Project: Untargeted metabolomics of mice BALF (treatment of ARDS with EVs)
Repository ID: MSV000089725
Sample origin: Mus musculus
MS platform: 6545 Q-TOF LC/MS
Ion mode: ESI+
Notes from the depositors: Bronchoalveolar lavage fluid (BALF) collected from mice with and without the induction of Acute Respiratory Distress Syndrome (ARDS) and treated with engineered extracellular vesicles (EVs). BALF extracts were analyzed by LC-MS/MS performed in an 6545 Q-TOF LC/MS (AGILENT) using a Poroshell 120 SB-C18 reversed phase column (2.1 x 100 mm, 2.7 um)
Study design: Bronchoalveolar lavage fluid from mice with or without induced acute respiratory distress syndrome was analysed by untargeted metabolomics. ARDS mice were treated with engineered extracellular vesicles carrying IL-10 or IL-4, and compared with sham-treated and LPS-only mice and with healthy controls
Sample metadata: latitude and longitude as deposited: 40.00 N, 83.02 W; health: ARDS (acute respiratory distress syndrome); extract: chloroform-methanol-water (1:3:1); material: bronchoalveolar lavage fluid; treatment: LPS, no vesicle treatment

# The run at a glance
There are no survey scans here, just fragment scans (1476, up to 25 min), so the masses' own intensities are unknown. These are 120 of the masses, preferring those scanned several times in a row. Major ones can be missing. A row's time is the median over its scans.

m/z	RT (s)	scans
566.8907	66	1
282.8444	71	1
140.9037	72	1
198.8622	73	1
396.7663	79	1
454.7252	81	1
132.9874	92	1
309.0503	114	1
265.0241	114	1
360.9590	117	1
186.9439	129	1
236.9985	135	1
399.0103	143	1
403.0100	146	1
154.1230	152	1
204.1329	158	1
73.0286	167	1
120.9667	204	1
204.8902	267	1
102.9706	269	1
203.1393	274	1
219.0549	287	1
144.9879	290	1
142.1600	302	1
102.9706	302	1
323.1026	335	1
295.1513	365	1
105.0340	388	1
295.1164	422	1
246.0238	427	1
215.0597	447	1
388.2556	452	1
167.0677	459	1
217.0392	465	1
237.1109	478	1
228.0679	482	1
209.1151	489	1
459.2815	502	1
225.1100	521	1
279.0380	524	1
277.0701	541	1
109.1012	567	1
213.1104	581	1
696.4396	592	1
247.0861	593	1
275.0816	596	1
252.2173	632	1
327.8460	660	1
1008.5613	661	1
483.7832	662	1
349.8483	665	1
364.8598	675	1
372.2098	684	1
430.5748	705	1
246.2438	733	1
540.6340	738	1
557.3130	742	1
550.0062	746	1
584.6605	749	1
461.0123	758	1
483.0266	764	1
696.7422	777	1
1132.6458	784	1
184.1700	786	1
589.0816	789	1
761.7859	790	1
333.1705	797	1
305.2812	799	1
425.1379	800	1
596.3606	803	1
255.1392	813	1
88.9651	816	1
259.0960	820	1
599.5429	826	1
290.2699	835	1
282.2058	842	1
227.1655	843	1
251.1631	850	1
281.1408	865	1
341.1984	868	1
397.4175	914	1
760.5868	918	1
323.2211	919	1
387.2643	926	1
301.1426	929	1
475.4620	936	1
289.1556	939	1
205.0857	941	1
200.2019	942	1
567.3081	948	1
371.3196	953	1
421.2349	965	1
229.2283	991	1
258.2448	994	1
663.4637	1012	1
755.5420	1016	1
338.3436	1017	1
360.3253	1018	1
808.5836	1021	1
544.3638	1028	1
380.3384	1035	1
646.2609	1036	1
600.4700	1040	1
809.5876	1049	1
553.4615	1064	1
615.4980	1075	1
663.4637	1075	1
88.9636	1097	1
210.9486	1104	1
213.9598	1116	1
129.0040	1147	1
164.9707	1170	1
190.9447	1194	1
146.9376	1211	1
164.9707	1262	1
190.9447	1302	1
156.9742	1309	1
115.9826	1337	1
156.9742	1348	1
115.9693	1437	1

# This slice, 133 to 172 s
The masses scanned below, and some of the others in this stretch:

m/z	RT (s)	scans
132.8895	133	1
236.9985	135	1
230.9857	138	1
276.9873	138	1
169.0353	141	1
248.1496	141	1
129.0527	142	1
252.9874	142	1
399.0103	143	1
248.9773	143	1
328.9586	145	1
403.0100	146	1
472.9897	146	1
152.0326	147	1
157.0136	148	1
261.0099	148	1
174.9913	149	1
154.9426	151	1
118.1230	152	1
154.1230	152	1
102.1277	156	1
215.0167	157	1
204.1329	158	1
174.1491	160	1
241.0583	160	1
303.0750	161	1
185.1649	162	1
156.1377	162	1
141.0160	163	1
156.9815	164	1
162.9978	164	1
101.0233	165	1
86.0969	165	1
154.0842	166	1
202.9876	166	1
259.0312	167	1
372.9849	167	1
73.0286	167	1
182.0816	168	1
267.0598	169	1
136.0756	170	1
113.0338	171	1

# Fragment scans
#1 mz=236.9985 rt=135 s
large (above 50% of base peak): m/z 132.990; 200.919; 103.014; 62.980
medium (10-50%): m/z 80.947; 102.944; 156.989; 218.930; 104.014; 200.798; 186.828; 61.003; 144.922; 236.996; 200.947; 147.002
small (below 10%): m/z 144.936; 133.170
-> Likely inorganic or metal-containing ion. A better scan would help confirm this.

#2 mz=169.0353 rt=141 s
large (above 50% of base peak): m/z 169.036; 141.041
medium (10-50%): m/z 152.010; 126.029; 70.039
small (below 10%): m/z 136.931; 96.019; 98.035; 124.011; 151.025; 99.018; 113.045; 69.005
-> [M+H]+, C5H4N4O3, O=c1[nH]c(=O)c2[nH]c(=O)[nH]c2[nH]1, Uric acid [level 2]. Class: Organoheterocyclic compounds / Imidazopyrimidines.
Peak assignments: 169.036 = C5H5N4O3+ (precursor); 151.025 = C5H3N4O2+ (loss of H2O); 141.041 = C4H5N4O2+ (loss of CO); 126.029 = C4H4N3O2+ (loss of HNCO); 98.035 = C3H4N3O+ (loss of C2HNO2); 96.019 = C3H2N3O+ (loss of C2H3NO2)

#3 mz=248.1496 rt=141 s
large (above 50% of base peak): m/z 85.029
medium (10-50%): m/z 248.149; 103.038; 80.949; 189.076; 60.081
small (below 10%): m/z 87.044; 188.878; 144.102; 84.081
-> CAR 4:0;O, C11H21NO5, [M+H]+ (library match). Compound class: acylcarnitine.
Peak assignments: 248.149 = C11H22NO5+ (precursor); 189.076 = C8H13O5+ (loss of C3H9N); 144.102 = C7H14NO2+ (loss of C4H8O3); 103.038 = C4H7O3+ (loss of C7H15NO2); 85.029 = C4H5O2+ (loss of C7H17NO3); 60.081 = C3H10N+ (loss of C8H12O5)

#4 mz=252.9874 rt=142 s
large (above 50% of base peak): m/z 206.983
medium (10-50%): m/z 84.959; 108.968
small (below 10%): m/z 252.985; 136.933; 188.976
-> Likely inorganic or metal-containing ion.

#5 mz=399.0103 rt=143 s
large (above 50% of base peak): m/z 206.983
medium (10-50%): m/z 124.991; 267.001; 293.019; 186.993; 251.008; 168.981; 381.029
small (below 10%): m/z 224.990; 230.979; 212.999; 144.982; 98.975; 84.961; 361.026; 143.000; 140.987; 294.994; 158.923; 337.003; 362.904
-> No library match. Candidate ion formulas, none certain: C11H16N2O8PS2+ 0.28.

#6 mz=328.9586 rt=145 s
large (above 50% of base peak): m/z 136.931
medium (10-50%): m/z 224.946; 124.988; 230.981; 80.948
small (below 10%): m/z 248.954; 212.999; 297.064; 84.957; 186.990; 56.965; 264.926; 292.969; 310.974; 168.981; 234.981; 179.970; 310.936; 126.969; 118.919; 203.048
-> Likely inorganic or metal-containing ion. A better scan would help confirm this.

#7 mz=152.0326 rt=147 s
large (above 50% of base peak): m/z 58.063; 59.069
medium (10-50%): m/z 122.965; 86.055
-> Composition C5H7NNaO3+; not identified further. Another ion of the same compound would help confirm this. Some main peaks are unassigned, so the spectrum may be mixed.

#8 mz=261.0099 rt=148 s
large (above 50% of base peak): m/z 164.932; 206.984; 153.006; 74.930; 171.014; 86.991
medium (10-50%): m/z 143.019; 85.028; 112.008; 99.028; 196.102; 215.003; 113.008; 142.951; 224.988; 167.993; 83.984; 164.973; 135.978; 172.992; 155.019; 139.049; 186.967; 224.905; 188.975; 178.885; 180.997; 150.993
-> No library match. No confident formula. Mass differences fit 2 H2O to 224.988, CH2O2 to 215.003.

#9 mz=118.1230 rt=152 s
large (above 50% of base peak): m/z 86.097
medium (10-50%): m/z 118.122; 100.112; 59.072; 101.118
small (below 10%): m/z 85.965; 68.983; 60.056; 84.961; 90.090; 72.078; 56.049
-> Composition C6H16NO+; not identified further. A better scan would help confirm this.
Chance of each structure for C6H15NO [M+H]+: N,N-diethylethanamine oxide, CC[N+]([O-])(CC)CC 28%; none of these 72%
Peak assignments: 118.122 = C6H16NO+ (precursor); 100.112 = C6H14N+ (loss of H2O); 86.097 = C5H12N+ (loss of CH4O)

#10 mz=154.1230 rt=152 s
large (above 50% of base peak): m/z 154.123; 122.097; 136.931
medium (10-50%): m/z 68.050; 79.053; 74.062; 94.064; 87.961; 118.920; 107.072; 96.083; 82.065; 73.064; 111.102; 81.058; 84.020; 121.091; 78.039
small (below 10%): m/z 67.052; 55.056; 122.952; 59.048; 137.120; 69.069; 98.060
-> C9H16NO+; most likely C9H15NO as [M+H]+. No structure assigned.

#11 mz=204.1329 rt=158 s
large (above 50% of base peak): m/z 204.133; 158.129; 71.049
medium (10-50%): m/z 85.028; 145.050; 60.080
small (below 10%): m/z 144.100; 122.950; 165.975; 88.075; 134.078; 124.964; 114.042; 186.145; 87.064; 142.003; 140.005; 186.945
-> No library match. No confident formula.

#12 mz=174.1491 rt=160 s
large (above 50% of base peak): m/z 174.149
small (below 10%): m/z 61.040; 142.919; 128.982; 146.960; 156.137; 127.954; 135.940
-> Tentative composition C9H20NO2+.

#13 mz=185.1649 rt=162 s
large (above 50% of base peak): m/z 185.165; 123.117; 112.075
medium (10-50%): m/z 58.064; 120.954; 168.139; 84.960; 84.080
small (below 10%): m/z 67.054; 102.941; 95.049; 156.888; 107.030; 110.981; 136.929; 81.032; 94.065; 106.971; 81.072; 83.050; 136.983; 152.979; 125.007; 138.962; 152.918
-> Composition C10H21N2O+; not identified further.
Peak assignments: 185.165 = C10H21N2O+ (precursor); 168.139 = C10H18NO+ (loss of NH3); 123.117 = C9H15+ (loss of CH6N2O); 112.075 = C6H10NO+ (loss of C4H11N); 95.049 = C6H7O+; 94.065 = C6H8N+; 84.080 = C5H10N+ (loss of C5H11NO); 83.050 = C5H7O+ (loss of C5H14N2); 67.054 = C5H7+ (loss of C5H14N2O); 58.064 = C3H8N+ (loss of C7H13NO)

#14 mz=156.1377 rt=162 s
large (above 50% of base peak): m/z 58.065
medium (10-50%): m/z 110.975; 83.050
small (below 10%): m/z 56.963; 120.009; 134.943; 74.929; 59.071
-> Tentative composition C9H18NO+. A better scan would help confirm this.
Chance of each structure for C9H17NO [M+H]+: Triacetonamine, CC1(C)CC(=O)CC(C)(C)N1 28%; none of these 72%
Peak assignments: 83.050 = C5H7O+ (loss of C4H11N); 58.065 = C3H8N+ (loss of C6H10O)

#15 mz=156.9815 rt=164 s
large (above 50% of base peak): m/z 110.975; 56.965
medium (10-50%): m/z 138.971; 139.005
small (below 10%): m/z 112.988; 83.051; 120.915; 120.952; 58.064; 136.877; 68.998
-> Likely inorganic or metal-containing ion.

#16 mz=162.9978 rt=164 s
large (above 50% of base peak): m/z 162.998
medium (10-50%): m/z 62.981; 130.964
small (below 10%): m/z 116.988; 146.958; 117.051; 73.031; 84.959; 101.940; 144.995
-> Likely inorganic or metal-containing ion.

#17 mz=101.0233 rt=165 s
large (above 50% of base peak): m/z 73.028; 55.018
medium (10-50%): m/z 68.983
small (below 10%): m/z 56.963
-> Composition C4H5O3+; not identified further.
Peak assignments: 73.028 = C3H5O2+ (loss of CO); 55.018 = C3H3O+ (loss of CH2O2)

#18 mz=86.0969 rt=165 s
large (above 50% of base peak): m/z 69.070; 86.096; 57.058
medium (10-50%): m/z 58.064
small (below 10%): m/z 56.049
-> C5H12N+; most likely C5H11N as [M+H]+. No structure assigned.
Peak assignments: 86.096 = C5H12N+ (precursor); 69.070 = C5H9+ (loss of NH3); 58.064 = C3H8N+ (loss of C2H4); 56.049 = C3H6N+ (loss of C2H6)

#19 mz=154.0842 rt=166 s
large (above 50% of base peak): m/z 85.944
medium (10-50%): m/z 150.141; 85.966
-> Tentative composition C6H13NNaO2+. Another ion of the same compound would help confirm this.

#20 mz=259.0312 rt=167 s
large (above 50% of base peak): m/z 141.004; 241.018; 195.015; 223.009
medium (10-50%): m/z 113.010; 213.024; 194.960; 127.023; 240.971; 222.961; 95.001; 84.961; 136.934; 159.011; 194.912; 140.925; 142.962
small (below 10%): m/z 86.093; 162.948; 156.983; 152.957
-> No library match. No confident formula. Mass differences fit 2 H2O to 223.009, CH2O2 to 213.024, CH2O2 + H2O to 195.015.

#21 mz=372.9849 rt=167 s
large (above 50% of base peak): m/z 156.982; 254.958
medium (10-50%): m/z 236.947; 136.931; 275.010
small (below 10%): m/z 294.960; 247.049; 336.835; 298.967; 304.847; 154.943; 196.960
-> Likely inorganic or metal-containing ion.

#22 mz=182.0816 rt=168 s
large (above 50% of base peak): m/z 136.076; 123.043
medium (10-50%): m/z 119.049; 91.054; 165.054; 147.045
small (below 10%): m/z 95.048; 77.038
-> [M+H]+, C9H11NO3, NC(Cc1ccc(O)cc1)C(=O)O, Tyrosine [level 2]. Compound class: Organic acids and derivatives > Carboxylic acids and derivatives.
Peak assignments: 165.054 = C9H9O3+ (loss of NH3); 147.045 = C9H7O2+ (loss of H2O + NH3); 136.076 = C8H10NO+ (loss of CH2O2); 123.043 = C7H7O2+ (loss of C2H5NO); 119.049 = C8H7O+ (loss of CH5NO2); 95.048 = C6H7O+ (loss of C3H5NO2); 91.054 = C7H7+ (loss of C2H5NO3); 77.038 = C6H5+ (loss of C3H7NO3)

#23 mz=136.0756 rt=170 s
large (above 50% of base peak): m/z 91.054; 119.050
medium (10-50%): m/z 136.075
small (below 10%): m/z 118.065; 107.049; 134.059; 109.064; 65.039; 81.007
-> Composition C8H10NO+; not identified further. Possibly formed in the source.
Peak assignments: 136.075 = C8H10NO+ (precursor); 119.050 = C8H7O+ (loss of NH3); 118.065 = C8H8N+ (loss of H2O); 107.049 = C7H7O+ (loss of CH3N); 91.054 = C7H7+ (loss of CH3NO)

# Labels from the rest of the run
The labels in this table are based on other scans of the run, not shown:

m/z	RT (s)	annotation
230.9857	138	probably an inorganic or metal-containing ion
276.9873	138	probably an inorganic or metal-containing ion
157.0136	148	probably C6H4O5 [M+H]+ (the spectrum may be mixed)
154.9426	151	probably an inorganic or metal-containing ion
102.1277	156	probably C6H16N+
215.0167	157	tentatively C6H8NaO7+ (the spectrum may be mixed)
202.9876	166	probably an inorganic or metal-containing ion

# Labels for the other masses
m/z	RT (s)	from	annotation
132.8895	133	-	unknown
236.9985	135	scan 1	probably an inorganic or metal-containing ion
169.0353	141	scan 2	putatively Uric acid, C5H4N4O3 [M+H]+
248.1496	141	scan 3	putatively CAR 4:0;O, C11H21NO5 [M+H]+
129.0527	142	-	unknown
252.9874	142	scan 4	probably an inorganic or metal-containing ion
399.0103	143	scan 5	unknown
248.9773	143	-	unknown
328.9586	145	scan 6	probably an inorganic or metal-containing ion
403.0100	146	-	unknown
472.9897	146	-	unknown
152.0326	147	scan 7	probably C5H7NNaO3+ (the spectrum may be mixed)
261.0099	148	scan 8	unknown
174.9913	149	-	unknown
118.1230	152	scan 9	probably C6H16NO+
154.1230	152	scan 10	probably C9H15NO [M+H]+
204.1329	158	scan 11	unknown
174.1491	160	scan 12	tentatively C9H20NO2+
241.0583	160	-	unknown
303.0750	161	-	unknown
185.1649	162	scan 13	C10H21N2O+
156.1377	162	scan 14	tentatively C9H18NO+
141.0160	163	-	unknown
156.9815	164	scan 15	probably an inorganic or metal-containing ion
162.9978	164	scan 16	probably an inorganic or metal-containing ion
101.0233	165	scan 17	C4H5O3+
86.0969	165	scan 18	probably C5H11N [M+H]+
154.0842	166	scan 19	tentatively C6H13NNaO2+
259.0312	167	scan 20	unknown
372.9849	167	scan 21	probably an inorganic or metal-containing ion
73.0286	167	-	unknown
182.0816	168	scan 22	putatively Tyrosine, C9H11NO3 [M+H]+
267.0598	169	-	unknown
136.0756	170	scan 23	C8H10NO+
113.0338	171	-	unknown